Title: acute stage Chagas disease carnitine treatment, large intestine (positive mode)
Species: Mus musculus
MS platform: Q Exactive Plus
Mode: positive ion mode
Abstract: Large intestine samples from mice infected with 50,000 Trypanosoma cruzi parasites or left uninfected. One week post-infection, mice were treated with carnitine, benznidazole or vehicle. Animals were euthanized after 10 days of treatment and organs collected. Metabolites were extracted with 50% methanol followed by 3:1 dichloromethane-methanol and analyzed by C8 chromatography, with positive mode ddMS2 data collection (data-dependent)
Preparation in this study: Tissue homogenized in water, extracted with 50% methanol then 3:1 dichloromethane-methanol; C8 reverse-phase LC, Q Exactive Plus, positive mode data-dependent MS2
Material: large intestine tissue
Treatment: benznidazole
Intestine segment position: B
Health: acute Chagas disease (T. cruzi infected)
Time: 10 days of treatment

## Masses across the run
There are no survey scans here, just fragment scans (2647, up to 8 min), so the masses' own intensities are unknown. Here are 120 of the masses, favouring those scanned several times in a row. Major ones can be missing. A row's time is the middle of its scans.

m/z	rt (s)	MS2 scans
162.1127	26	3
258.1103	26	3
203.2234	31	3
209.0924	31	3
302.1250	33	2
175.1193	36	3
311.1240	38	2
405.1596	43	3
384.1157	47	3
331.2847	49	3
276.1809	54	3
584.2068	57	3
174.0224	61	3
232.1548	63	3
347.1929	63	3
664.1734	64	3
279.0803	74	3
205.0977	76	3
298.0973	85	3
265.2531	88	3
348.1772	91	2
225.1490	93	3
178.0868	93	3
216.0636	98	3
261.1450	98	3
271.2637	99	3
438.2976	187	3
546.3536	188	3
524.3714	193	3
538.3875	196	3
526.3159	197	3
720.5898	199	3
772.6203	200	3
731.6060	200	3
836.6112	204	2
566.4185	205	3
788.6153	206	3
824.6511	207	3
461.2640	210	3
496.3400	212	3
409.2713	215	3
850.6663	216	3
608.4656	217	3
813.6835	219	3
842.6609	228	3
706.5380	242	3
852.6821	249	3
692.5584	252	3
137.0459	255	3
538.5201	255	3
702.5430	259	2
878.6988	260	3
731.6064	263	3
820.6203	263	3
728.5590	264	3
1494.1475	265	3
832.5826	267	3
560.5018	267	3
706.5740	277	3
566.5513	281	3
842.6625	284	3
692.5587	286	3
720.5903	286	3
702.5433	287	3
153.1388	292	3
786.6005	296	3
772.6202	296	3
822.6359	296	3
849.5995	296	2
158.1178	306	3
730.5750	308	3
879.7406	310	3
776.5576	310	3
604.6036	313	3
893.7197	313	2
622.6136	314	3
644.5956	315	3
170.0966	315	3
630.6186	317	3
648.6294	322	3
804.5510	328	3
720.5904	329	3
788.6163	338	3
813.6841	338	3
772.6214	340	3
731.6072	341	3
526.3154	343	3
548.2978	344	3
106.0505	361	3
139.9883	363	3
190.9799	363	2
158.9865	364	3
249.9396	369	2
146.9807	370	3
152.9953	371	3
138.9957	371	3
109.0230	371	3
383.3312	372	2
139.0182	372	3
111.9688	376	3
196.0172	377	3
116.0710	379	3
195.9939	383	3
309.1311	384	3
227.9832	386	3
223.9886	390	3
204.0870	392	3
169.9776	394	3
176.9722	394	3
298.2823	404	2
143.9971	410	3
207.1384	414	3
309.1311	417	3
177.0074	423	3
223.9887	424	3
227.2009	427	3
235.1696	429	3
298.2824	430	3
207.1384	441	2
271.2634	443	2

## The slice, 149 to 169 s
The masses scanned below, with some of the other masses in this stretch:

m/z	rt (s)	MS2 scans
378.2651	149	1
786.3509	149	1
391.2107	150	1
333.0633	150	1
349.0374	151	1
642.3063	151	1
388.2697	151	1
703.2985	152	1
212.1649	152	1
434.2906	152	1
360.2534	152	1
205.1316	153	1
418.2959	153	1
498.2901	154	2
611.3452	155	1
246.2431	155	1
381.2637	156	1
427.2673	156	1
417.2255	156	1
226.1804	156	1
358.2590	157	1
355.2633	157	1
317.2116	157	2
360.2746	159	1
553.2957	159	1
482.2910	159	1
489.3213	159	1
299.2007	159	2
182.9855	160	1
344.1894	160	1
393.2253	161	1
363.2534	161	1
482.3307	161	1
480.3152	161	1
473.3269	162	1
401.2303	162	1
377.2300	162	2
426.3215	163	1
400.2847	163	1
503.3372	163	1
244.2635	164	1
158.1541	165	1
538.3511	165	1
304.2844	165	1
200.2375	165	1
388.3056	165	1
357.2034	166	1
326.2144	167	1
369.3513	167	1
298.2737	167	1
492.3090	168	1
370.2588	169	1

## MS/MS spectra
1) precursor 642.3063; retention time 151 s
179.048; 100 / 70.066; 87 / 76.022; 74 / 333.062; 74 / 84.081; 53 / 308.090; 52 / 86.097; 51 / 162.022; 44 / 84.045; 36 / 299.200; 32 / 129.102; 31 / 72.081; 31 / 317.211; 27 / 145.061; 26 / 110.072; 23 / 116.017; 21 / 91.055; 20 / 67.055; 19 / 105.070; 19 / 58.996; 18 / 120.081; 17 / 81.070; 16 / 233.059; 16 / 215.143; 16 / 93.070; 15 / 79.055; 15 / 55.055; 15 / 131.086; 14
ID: Ion C30H48N3O10S+, likely [M+H]+ of C30H47N3O10S; structure open. Estimated probability 0.94. Likely class: Carboxylic acids and derivatives.
Assigned peaks:
  m/z 233.059 C8H13N2O4S+
  m/z 215.143 C15H19O+
  m/z 179.048 C5H11N2O3S+
  m/z 162.022 C5H8NO3S+
  m/z 145.061 C5H9N2O3+
  m/z 131.086 C10H11+
  m/z 129.102 C6H13N2O+
  m/z 120.081 C8H10N+
  m/z 116.017 C4H6NOS+
  m/z 110.072 C5H8N3+
  m/z 105.070 C8H9+
  m/z 93.070 C7H9+
  m/z 91.055 C7H7+
  m/z 86.097 C5H12N+
  m/z 84.081 C5H10N+
  m/z 84.045 C4H6NO+
  m/z 81.070 C6H9+
  m/z 79.055 C6H7+
  m/z 76.022 C2H6NS+
  m/z 72.081 C4H10N+
  m/z 70.066 C4H8N+
  m/z 67.055 C5H7+
  m/z 58.996 C2H3S+
  m/z 55.055 C4H7+
Ranked candidates for C30H47N3O10S [M+H]+:
  0.18 prostaglandin J2-S-(S)-glutathione, CCCCCC(O)C=CC1C(=O)CC(SCC(NC(=O)CCC(N)C(=O)O)C(=O)NCC(=O)O)C1CC=CCCCC(=O)O
  0.15 prostaglandin A2-S-(R)-glutathione, CCCCCC(O)C=CC1C(SCC(NC(=O)CCC(N)C(=O)O)C(=O)NCC(=O)O)CC(=O)C1CC=CCCCC(=O)O
  0.67 none of these

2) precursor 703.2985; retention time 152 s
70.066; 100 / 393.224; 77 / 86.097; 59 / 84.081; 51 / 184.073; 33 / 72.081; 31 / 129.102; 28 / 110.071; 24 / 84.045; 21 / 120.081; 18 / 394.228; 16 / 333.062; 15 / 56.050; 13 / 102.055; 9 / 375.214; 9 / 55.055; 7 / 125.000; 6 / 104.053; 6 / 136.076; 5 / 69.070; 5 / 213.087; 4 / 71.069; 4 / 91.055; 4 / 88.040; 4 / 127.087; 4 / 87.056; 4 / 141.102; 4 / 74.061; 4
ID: Level 4: C27H52N4O13PS+.
Assigned peaks:
  m/z 184.073 C5H15NO4P+
  m/z 136.076 C8H10NO+
  m/z 129.102 C6H13N2O+
  m/z 125.000 C2H6O4P+
  m/z 120.081 C8H10N+
  m/z 110.071 C5H8N3+
  m/z 104.053 C4H10NS+
  m/z 102.055 C4H8NO2+
  m/z 91.055 C7H7+
  m/z 86.097 C5H12N+
  m/z 84.081 C5H10N+
  m/z 84.045 C4H6NO+
  m/z 72.081 C4H10N+
  m/z 70.066 C4H8N+
  m/z 69.070 C5H9+
  m/z 56.050 C3H6N+
  m/z 55.055 C4H7+

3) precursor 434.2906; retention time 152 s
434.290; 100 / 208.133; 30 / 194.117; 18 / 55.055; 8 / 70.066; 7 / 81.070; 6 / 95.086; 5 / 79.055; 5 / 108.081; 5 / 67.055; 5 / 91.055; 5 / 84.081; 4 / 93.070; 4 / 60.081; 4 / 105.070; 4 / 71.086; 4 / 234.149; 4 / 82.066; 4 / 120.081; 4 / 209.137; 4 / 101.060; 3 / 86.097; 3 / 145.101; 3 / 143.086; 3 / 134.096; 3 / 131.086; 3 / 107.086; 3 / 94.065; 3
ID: Ion formula probably C25H40NO5+. Estimated probability 0.69.
Assigned peaks:
  m/z 434.290 C25H40NO5+ (precursor)
  m/z 234.149 C14H20NO2+
  m/z 208.133 C12H18NO2+
  m/z 194.117 C11H16NO2+
  m/z 145.101 C11H13+
  m/z 143.086 C11H11+
  m/z 134.096 C9H12N+
  m/z 131.086 C10H11+
  m/z 120.081 C8H10N+
  m/z 108.081 C7H10N+
  m/z 107.086 C8H11+
  m/z 105.070 C8H9+
  m/z 101.060 C5H9O2+
  m/z 95.086 C7H11+
  m/z 94.065 C6H8N+
  m/z 93.070 C7H9+
  m/z 91.055 C7H7+
  m/z 86.097 C5H12N+
  m/z 84.081 C5H10N+
  m/z 82.066 C5H8N+
  m/z 81.070 C6H9+
  m/z 79.055 C6H7+
  m/z 71.086 C5H11+
  m/z 70.066 C4H8N+
  m/z 67.055 C5H7+
  m/z 60.081 C3H10N+
  m/z 55.055 C4H7+

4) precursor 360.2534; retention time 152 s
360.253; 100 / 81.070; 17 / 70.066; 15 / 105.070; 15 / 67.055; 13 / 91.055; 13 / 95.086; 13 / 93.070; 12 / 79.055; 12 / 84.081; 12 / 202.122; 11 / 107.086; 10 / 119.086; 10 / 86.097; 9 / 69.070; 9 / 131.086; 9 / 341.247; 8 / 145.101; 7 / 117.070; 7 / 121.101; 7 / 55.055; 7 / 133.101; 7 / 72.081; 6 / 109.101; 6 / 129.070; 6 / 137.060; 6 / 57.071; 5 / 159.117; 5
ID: Ion formula probably C22H34NO3+. Estimated probability 0.90.
Assigned peaks:
  m/z 360.253 C22H34NO3+ (precursor)
  m/z 202.122 C13H16NO+
  m/z 159.117 C12H15+
  m/z 145.101 C11H13+
  m/z 137.060 C8H9O2+
  m/z 133.101 C10H13+
  m/z 131.086 C10H11+
  m/z 129.070 C10H9+
  m/z 121.101 C9H13+
  m/z 119.086 C9H11+
  m/z 117.070 C9H9+
  m/z 109.101 C8H13+
  m/z 107.086 C8H11+
  m/z 105.070 C8H9+
  m/z 95.086 C7H11+
  m/z 93.070 C7H9+
  m/z 91.055 C7H7+
  m/z 86.097 C5H12N+
  m/z 84.081 C5H10N+
  m/z 81.070 C6H9+
  m/z 79.055 C6H7+
  m/z 72.081 C4H10N+
  m/z 70.066 C4H8N+
  m/z 69.070 C5H9+
  m/z 67.055 C5H7+
  m/z 57.071 C4H9+
  m/z 55.055 C4H7+

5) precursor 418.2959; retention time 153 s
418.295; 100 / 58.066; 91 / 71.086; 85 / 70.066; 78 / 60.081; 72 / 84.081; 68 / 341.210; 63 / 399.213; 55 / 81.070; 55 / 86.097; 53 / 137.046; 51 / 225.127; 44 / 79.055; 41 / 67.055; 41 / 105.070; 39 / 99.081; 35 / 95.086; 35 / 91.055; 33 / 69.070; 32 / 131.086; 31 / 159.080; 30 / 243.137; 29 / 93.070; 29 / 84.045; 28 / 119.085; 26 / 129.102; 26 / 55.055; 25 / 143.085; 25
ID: Candidate ion formulas, none certain: C25H40NO4+, score 0.83. Under C25H40NO4+: fragment formulas: 341.210 C22H29O3+, 243.137 C16H19O2+, 225.127 C16H17O+, 159.080 C11H11O+, 143.085 C11H11+, 131.086 C10H11+, 119.085 C9H11+, 105.070 C8H9+, 99.081 C6H11O+, 95.086 C7H11+, 93.070 C7H9+, 91.055 C7H7+, 86.097 C5H12N+, 84.081 C5H10N+, 84.045 C4H6NO+, 81.070 C6H9+, 79.055 C6H7+, 71.086 C5H11+, 70.066 C4H8N+, 69.070 C5H9+, 67.055 C5H7+, 60.081 C3H10N+, 58.066 C3H8N+, 55.055 C4H7+. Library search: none.

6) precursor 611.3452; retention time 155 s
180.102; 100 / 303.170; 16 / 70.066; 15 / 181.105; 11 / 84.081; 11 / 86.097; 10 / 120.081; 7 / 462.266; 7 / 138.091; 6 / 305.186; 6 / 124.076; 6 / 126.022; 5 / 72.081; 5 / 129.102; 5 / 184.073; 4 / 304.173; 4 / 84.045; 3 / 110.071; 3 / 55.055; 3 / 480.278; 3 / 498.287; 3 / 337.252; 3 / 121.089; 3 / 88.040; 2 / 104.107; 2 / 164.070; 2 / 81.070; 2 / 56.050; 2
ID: By mass alone: 120.081 C8H10N+, 86.097 C5H12N+, 84.081 C5H10N+, 72.081 C4H10N+, 70.066 C4H8N+. Commonly read as 70.066 (proline immonium), though other structures fit. No formula scored well. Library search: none.

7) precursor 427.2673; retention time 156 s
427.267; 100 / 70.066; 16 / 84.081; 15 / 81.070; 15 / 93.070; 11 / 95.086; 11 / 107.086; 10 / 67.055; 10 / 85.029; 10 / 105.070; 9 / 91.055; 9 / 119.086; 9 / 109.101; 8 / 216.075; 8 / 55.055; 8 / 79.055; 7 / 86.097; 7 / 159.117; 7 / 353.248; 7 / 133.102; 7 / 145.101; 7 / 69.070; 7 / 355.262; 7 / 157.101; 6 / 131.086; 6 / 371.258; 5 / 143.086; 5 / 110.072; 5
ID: By mass alone: 159.117 C12H15+, 157.101 C12H13+, 145.101 C11H13+, 143.086 C11H11+, 133.102 C10H13+, 131.086 C10H11+, 119.086 C9H11+, 109.101 C8H13+, 107.086 C8H11+, 105.070 C8H9+, 95.086 C7H11+, 93.070 C7H9+, 91.055 C7H7+, 86.097 C5H12N+, 85.029 C4H5O2+, 84.081 C5H10N+, 81.070 C6H9+, 79.055 C6H7+, 70.066 C4H8N+, 69.070 C5H9+, 67.055 C5H7+, 55.055 C4H7+. Commonly read as 91.055 (benzyl or tropylium), 86.097 (leucine or isoleucine immonium), 84.081 (lysine or pipecolate immonium), though other structures fit. No formula scored well. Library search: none.

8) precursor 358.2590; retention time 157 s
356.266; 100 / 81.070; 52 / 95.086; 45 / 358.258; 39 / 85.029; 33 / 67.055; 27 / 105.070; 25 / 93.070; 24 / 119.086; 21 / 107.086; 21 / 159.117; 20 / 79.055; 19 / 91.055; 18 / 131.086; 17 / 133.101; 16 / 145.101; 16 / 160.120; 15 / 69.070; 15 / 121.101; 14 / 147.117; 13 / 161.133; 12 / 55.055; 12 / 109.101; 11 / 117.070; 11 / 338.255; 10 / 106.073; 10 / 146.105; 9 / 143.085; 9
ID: Ion formula probably C19H36NO5+. Estimated probability 0.56.
Assigned peaks:
  m/z 358.258 C19H36NO5+ (precursor)
  m/z 161.133 C12H17+
  m/z 159.117 C12H15+
  m/z 147.117 C11H15+
  m/z 145.101 C11H13+
  m/z 143.085 C11H11+
  m/z 133.101 C10H13+
  m/z 131.086 C10H11+
  m/z 121.101 C9H13+
  m/z 119.086 C9H11+
  m/z 117.070 C9H9+
  m/z 109.101 C8H13+
  m/z 107.086 C8H11+
  m/z 105.070 C8H9+
  m/z 95.086 C7H11+
  m/z 93.070 C7H9+
  m/z 91.055 C7H7+
  m/z 85.029 C4H5O2+
  m/z 81.070 C6H9+
  m/z 79.055 C6H7+
  m/z 69.070 C5H9+
  m/z 67.055 C5H7+
  m/z 55.055 C4H7+

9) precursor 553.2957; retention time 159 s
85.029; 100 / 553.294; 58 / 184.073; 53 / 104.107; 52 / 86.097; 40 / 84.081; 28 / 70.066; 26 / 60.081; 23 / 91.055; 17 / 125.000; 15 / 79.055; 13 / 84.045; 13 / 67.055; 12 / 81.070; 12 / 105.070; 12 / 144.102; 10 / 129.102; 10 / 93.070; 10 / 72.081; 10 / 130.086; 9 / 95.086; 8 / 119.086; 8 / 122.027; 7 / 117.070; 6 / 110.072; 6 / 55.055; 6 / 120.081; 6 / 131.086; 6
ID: By mass alone: 131.086 C10H11+, 120.081 C8H10N+, 119.086 C9H11+, 117.070 C9H9+, 105.070 C8H9+, 104.107 C5H14NO+, 95.086 C7H11+, 93.070 C7H9+, 91.055 C7H7+, 86.097 C5H12N+, 85.029 C4H5O2+, 84.081 C5H10N+, 84.045 C4H6NO+, 81.070 C6H9+, 79.055 C6H7+, 72.081 C4H10N+, 70.066 C4H8N+, 67.055 C5H7+, 60.081 C3H10N+, 55.055 C4H7+. Commonly read as 104.107 (choline), 91.055 (benzyl or tropylium), 85.029 (the acylcarnitine marker), though other structures fit. No formula scored well. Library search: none.

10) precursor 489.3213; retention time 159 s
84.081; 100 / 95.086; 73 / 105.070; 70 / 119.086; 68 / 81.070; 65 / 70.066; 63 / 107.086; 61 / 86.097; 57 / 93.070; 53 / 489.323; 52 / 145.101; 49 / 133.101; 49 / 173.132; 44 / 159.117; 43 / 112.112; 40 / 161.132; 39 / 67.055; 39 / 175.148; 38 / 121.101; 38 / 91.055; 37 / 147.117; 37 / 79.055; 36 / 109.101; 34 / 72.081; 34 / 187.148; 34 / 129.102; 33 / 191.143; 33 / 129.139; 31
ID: By mass alone: 173.132 C13H17+, 161.132 C12H17+, 159.117 C12H15+, 147.117 C11H15+, 145.101 C11H13+, 133.101 C10H13+, 129.139 C7H17N2+, 121.101 C9H13+, 119.086 C9H11+, 112.112 C7H14N+, 109.101 C8H13+, 107.086 C8H11+, 105.070 C8H9+, 95.086 C7H11+, 93.070 C7H9+, 91.055 C7H7+, 86.097 C5H12N+, 84.081 C5H10N+, 81.070 C6H9+, 79.055 C6H7+, 72.081 C4H10N+, 70.066 C4H8N+, 67.055 C5H7+. Commonly read as 91.055 (benzyl or tropylium), 86.097 (leucine or isoleucine immonium), 84.081 (lysine or pipecolate immonium), though other structures fit. No formula scored well. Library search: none.

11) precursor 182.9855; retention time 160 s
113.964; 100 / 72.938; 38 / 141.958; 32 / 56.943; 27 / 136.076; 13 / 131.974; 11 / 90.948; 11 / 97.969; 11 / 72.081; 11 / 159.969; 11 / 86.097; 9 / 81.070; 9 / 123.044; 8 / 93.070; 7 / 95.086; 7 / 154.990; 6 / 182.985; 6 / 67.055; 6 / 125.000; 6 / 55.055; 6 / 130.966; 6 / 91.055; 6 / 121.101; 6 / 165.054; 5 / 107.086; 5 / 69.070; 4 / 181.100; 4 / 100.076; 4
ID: Likely inorganic or metal-containing ion. Estimated probability 0.80.

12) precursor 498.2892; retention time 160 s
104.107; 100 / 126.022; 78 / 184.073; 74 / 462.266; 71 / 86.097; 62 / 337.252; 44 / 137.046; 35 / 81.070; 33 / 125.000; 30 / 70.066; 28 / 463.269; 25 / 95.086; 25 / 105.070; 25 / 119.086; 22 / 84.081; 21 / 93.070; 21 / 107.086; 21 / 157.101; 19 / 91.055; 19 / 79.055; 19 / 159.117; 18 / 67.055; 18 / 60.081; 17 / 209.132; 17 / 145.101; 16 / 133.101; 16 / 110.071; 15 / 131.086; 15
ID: By mass alone: 159.117 C12H15+, 157.101 C12H13+, 145.101 C11H13+, 133.101 C10H13+, 131.086 C10H11+, 119.086 C9H11+, 110.071 C5H8N3+, 107.086 C8H11+, 105.070 C8H9+, 104.107 C5H14NO+, 95.086 C7H11+, 93.070 C7H9+, 91.055 C7H7+, 86.097 C5H12N+, 84.081 C5H10N+, 81.070 C6H9+, 79.055 C6H7+, 70.066 C4H8N+, 67.055 C5H7+, 60.081 C3H10N+. Commonly read as 110.071 (histidine immonium), 104.107 (choline), 91.055 (benzyl or tropylium), though other structures fit. No formula scored well. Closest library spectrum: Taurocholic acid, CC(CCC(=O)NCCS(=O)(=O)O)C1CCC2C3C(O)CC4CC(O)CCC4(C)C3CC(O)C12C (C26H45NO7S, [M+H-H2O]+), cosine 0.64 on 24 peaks; too weak to name it. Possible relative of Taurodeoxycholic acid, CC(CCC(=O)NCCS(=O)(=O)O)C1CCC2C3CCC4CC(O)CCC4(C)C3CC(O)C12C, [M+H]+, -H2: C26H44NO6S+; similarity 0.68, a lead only.

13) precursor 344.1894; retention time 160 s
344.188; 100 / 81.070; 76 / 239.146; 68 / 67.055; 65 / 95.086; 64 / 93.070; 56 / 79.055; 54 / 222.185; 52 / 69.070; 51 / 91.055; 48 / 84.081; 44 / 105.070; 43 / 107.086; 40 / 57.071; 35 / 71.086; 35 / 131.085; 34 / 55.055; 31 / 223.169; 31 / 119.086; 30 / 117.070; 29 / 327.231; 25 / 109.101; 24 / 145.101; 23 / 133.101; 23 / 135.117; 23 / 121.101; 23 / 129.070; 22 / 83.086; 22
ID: Ion formula probably C17H30NO4S+. A better scan would help confirm this. Estimated probability 0.87.
Assigned peaks:
  m/z 344.188 C17H30NO4S+ (precursor)
  m/z 239.146 C14H23OS+
  m/z 223.169 C14H23O2+
  m/z 222.185 C14H24NO+
  m/z 145.101 C11H13+
  m/z 135.117 C10H15+
  m/z 133.101 C10H13+
  m/z 131.085 C10H11+
  m/z 129.070 C10H9+
  m/z 121.101 C9H13+
  m/z 119.086 C9H11+
  m/z 117.070 C9H9+
  m/z 109.101 C8H13+
  m/z 107.086 C8H11+
  m/z 105.070 C8H9+
  m/z 95.086 C7H11+
  m/z 93.070 C7H9+
  m/z 91.055 C7H7+
  m/z 84.081 C5H10N+
  m/z 83.086 C6H11+
  m/z 81.070 C6H9+
  m/z 79.055 C6H7+
  m/z 71.086 C5H11+
  m/z 69.070 C5H9+
  m/z 67.055 C5H7+
  m/z 57.071 C4H9+
  m/z 55.055 C4H7+

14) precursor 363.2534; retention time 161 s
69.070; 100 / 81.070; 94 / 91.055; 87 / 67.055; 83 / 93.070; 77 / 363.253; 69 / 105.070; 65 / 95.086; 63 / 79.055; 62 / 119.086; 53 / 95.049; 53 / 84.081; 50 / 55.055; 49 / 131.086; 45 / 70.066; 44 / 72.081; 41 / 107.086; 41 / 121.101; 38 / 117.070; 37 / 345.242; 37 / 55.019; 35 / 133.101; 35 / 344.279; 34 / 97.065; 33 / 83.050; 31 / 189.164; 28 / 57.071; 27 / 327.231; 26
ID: By mass alone: 133.101 C10H13+, 131.086 C10H11+, 121.101 C9H13+, 119.086 C9H11+, 117.070 C9H9+, 107.086 C8H11+, 105.070 C8H9+, 97.065 C6H9O+, 95.086 C7H11+, 95.049 C6H7O+, 93.070 C7H9+, 91.055 C7H7+, 84.081 C5H10N+, 83.050 C5H7O+, 81.070 C6H9+, 79.055 C6H7+, 72.081 C4H10N+, 70.066 C4H8N+, 69.070 C5H9+, 67.055 C5H7+, 57.071 C4H9+, 55.055 C4H7+, 55.019 C3H3O+. Commonly read as 91.055 (benzyl or tropylium), 84.081 (lysine or pipecolate immonium), 70.066 (proline immonium), though other structures fit. No formula scored well. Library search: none.

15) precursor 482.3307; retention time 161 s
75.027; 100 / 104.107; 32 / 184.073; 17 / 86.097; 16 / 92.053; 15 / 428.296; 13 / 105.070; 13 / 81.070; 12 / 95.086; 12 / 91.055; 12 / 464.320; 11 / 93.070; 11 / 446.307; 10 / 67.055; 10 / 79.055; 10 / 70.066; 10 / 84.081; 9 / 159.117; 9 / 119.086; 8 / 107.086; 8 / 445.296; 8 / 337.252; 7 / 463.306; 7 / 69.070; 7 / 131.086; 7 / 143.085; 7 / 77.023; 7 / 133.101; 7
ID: Tentatively CSCCNC1CCC2(C)C(C1)CC(O)C1C2CC(O)C2(C)C(C(C)CCC(=O)O)CCC12 or a related isomer (C27H47NO4S, [M+H]+). Estimated probability 0.69. Likely class: Steroids and steroid derivatives.
Assigned peaks:
  m/z 464.320 C27H46NO3S+
  m/z 337.252 C24H33O+
  m/z 159.117 C12H15+
  m/z 143.085 C11H11+
  m/z 133.101 C10H13+
  m/z 131.086 C10H11+
  m/z 119.086 C9H11+
  m/z 107.086 C8H11+
  m/z 105.070 C8H9+
  m/z 104.107 C5H14NO+
  m/z 95.086 C7H11+
  m/z 93.070 C7H9+
  m/z 92.053 C3H10NS+
  m/z 91.055 C7H7+
  m/z 86.097 C5H12N+
  m/z 84.081 C5H10N+
  m/z 81.070 C6H9+
  m/z 79.055 C6H7+
  m/z 77.023 C2H5O3+
  m/z 75.027 C3H7S+
  m/z 70.066 C4H8N+
  m/z 69.070 C5H9+
  m/z 67.055 C5H7+

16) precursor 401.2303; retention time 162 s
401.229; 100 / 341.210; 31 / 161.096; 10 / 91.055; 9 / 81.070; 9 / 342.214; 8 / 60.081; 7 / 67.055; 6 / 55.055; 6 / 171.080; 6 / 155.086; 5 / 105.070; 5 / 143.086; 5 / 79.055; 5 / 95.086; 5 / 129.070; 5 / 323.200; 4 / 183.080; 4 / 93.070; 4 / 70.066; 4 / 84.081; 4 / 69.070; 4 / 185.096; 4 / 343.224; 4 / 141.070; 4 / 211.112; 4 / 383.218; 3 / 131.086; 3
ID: Neutral losses: C2H4O2 to 341.210. By mass alone: 155.086 C12H11+, 143.086 C11H11+, 141.070 C11H9+, 131.086 C10H11+, 129.070 C10H9+, 105.070 C8H9+, 95.086 C7H11+, 93.070 C7H9+, 91.055 C7H7+, 84.081 C5H10N+, 81.070 C6H9+, 79.055 C6H7+, 70.066 C4H8N+, 69.070 C5H9+, 67.055 C5H7+, 60.081 C3H10N+, 55.055 C4H7+. Commonly read as 91.055 (benzyl or tropylium), though other structures fit. No formula scored well. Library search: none.

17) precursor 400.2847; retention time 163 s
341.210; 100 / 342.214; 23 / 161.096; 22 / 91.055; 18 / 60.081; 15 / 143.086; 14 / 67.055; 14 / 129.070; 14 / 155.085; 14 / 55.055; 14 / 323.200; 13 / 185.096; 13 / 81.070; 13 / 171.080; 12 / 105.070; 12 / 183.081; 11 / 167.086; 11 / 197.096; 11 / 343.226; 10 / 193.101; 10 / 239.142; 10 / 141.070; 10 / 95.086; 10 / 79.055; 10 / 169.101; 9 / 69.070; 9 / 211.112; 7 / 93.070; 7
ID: Ion formula probably C25H38NO3+. Estimated probability 0.69.
Assigned peaks:
  m/z 341.210 C22H29O3+
  m/z 323.200 C22H27O2+
  m/z 211.112 C15H15O+
  m/z 197.096 C14H13O+
  m/z 193.101 C15H13+
  m/z 185.096 C13H13O+
  m/z 183.081 C13H11O+
  m/z 171.080 C12H11O+
  m/z 169.101 C13H13+
  m/z 167.086 C13H11+
  m/z 161.096 C11H13O+
  m/z 155.085 C12H11+
  m/z 143.086 C11H11+
  m/z 141.070 C11H9+
  m/z 129.070 C10H9+
  m/z 105.070 C8H9+
  m/z 95.086 C7H11+
  m/z 93.070 C7H9+
  m/z 91.055 C7H7+
  m/z 81.070 C6H9+
  m/z 79.055 C6H7+
  m/z 69.070 C5H9+
  m/z 67.055 C5H7+
  m/z 60.081 C3H10N+
  m/z 55.055 C4H7+

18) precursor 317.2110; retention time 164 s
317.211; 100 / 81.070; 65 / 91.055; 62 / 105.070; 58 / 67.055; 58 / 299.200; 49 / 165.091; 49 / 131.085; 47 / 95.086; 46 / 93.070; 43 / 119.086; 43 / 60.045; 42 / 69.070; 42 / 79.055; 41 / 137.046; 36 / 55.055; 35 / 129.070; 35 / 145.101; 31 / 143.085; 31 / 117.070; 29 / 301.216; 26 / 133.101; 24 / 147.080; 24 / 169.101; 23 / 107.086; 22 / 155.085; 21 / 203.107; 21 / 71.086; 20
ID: By mass alone: 169.101 C13H13+, 145.101 C11H13+, 143.085 C11H11+, 133.101 C10H13+, 131.085 C10H11+, 129.070 C10H9+, 119.086 C9H11+, 117.070 C9H9+, 107.086 C8H11+, 105.070 C8H9+, 95.086 C7H11+, 93.070 C7H9+, 91.055 C7H7+, 81.070 C6H9+, 79.055 C6H7+, 71.086 C5H11+, 69.070 C5H9+, 67.055 C5H7+, 60.045 C2H6NO+, 55.055 C4H7+. Commonly read as 91.055 (benzyl or tropylium), though other structures fit. No formula scored well. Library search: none.

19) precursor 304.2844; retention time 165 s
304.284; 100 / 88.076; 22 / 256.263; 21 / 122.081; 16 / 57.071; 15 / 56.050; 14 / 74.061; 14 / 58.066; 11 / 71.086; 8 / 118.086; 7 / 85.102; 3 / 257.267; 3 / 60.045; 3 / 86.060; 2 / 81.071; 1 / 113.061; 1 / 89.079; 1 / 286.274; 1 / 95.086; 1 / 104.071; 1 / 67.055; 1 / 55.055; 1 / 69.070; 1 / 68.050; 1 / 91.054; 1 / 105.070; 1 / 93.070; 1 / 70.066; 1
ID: Tentatively N,N-bis(2-hydroxyethyl)tridecan-1-amine oxide, CCCCCCCCCCCCC[N+]([O-])(CCO)CCO or a related isomer (C17H37NO3, [M+H]+). Estimated probability 0.55. Likely class: Organonitrogen compounds.
Assigned peaks:
  m/z 304.284 C17H38NO3+ (precursor)
  m/z 286.274 C17H36NO2+
  m/z 256.263 C16H34NO+
  m/z 122.081 C4H12NO3+
  m/z 118.086 C5H12NO2+
  m/z 113.061 C6H9O2+
  m/z 104.071 C4H10NO2+
  m/z 95.086 C7H11+
  m/z 91.054 C7H7+
  m/z 88.076 C4H10NO+
  m/z 86.060 C4H8NO+
  m/z 85.102 C6H13+
  m/z 81.071 C6H9+
  m/z 74.061 C3H8NO+
  m/z 71.086 C5H11+
  m/z 69.070 C5H9+
  m/z 68.050 C4H6N+
  m/z 67.055 C5H7+
  m/z 60.045 C2H6NO+
  m/z 58.066 C3H8N+
  m/z 57.071 C4H9+
  m/z 56.050 C3H6N+
  m/z 55.055 C4H7+

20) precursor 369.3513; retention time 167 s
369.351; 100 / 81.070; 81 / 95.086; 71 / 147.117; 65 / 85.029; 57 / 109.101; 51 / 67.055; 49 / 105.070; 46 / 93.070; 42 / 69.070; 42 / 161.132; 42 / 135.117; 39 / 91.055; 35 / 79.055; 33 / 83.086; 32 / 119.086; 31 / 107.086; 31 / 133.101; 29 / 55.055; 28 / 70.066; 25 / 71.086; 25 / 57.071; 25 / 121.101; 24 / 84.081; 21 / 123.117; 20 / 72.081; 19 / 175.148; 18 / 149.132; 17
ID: By mass alone: 161.132 C12H17+, 149.132 C11H17+, 147.117 C11H15+, 135.117 C10H15+, 133.101 C10H13+, 123.117 C9H15+, 121.101 C9H13+, 119.086 C9H11+, 109.101 C8H13+, 107.086 C8H11+, 105.070 C8H9+, 95.086 C7H11+, 93.070 C7H9+, 91.055 C7H7+, 85.029 C4H5O2+, 84.081 C5H10N+, 83.086 C6H11+, 81.070 C6H9+, 79.055 C6H7+, 72.081 C4H10N+, 71.086 C5H11+, 70.066 C4H8N+, 69.070 C5H9+, 67.055 C5H7+, 57.071 C4H9+, 55.055 C4H7+. Commonly read as 91.055 (benzyl or tropylium), 84.081 (lysine or pipecolate immonium), 70.066 (proline immonium), though other structures fit. No formula scored well. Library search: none.

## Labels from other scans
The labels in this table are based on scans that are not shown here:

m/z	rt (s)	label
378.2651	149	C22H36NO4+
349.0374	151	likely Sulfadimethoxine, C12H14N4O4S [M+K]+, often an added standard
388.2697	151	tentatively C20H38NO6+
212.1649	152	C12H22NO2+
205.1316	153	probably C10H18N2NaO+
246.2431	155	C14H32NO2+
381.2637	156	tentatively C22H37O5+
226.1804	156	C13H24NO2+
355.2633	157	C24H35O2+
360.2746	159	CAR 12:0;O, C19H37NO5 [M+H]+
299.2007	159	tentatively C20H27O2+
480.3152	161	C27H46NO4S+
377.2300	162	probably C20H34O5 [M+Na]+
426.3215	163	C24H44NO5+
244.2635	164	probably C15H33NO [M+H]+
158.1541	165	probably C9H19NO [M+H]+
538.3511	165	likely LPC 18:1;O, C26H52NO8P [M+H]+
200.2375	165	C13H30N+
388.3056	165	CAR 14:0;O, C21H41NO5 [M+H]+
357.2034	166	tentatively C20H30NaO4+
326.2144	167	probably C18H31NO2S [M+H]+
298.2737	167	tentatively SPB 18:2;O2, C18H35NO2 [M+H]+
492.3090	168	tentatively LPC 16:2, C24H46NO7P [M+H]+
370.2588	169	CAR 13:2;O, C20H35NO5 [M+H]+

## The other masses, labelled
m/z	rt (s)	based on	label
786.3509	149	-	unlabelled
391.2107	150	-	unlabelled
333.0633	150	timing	probably [M+Na]+ of the molecule that gives 349.0374 (likely Sulfadimethoxine), often an added standard
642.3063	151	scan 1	probably C30H47N3O10S [M+H]+
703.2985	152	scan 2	C27H52N4O13PS+
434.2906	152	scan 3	tentatively C25H40NO5+
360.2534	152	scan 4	tentatively C22H34NO3+
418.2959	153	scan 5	unlabelled
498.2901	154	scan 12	unlabelled
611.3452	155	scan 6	unlabelled
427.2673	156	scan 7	unlabelled
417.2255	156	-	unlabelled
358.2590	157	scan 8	tentatively C19H36NO5+
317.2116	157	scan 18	unlabelled
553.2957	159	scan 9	unlabelled
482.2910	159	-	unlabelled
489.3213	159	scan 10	unlabelled
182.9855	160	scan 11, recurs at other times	probably an inorganic or metal-containing ion (perhaps background, or a peak's tail)
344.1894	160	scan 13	tentatively C17H30NO4S+
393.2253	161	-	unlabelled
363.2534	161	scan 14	unlabelled
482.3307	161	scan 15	tentatively CSCCNC1CCC2(C)C(C1)CC(O)C1C2CC(O)C2(C)C(C(C)CCC(=O)O)CCC12 or an isomer, C27H47NO4S [M+H]+
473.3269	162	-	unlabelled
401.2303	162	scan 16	unlabelled
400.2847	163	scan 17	tentatively C25H38NO3+
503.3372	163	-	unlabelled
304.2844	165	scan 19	tentatively N,N-bis(2-hydroxyethyl)tridecan-1-amine oxide or an isomer, C17H37NO3 [M+H]+, usually a lab contaminant
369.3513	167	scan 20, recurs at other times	unlabelled (perhaps background, or a peak's tail)

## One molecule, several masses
- At 151 s, 2 masses probably come from one molecule, likely Sulfadimethoxine (C12H14N4O4S), often an added standard: 349.0374 [M+K]+ and 333.0633 [M+Na]+.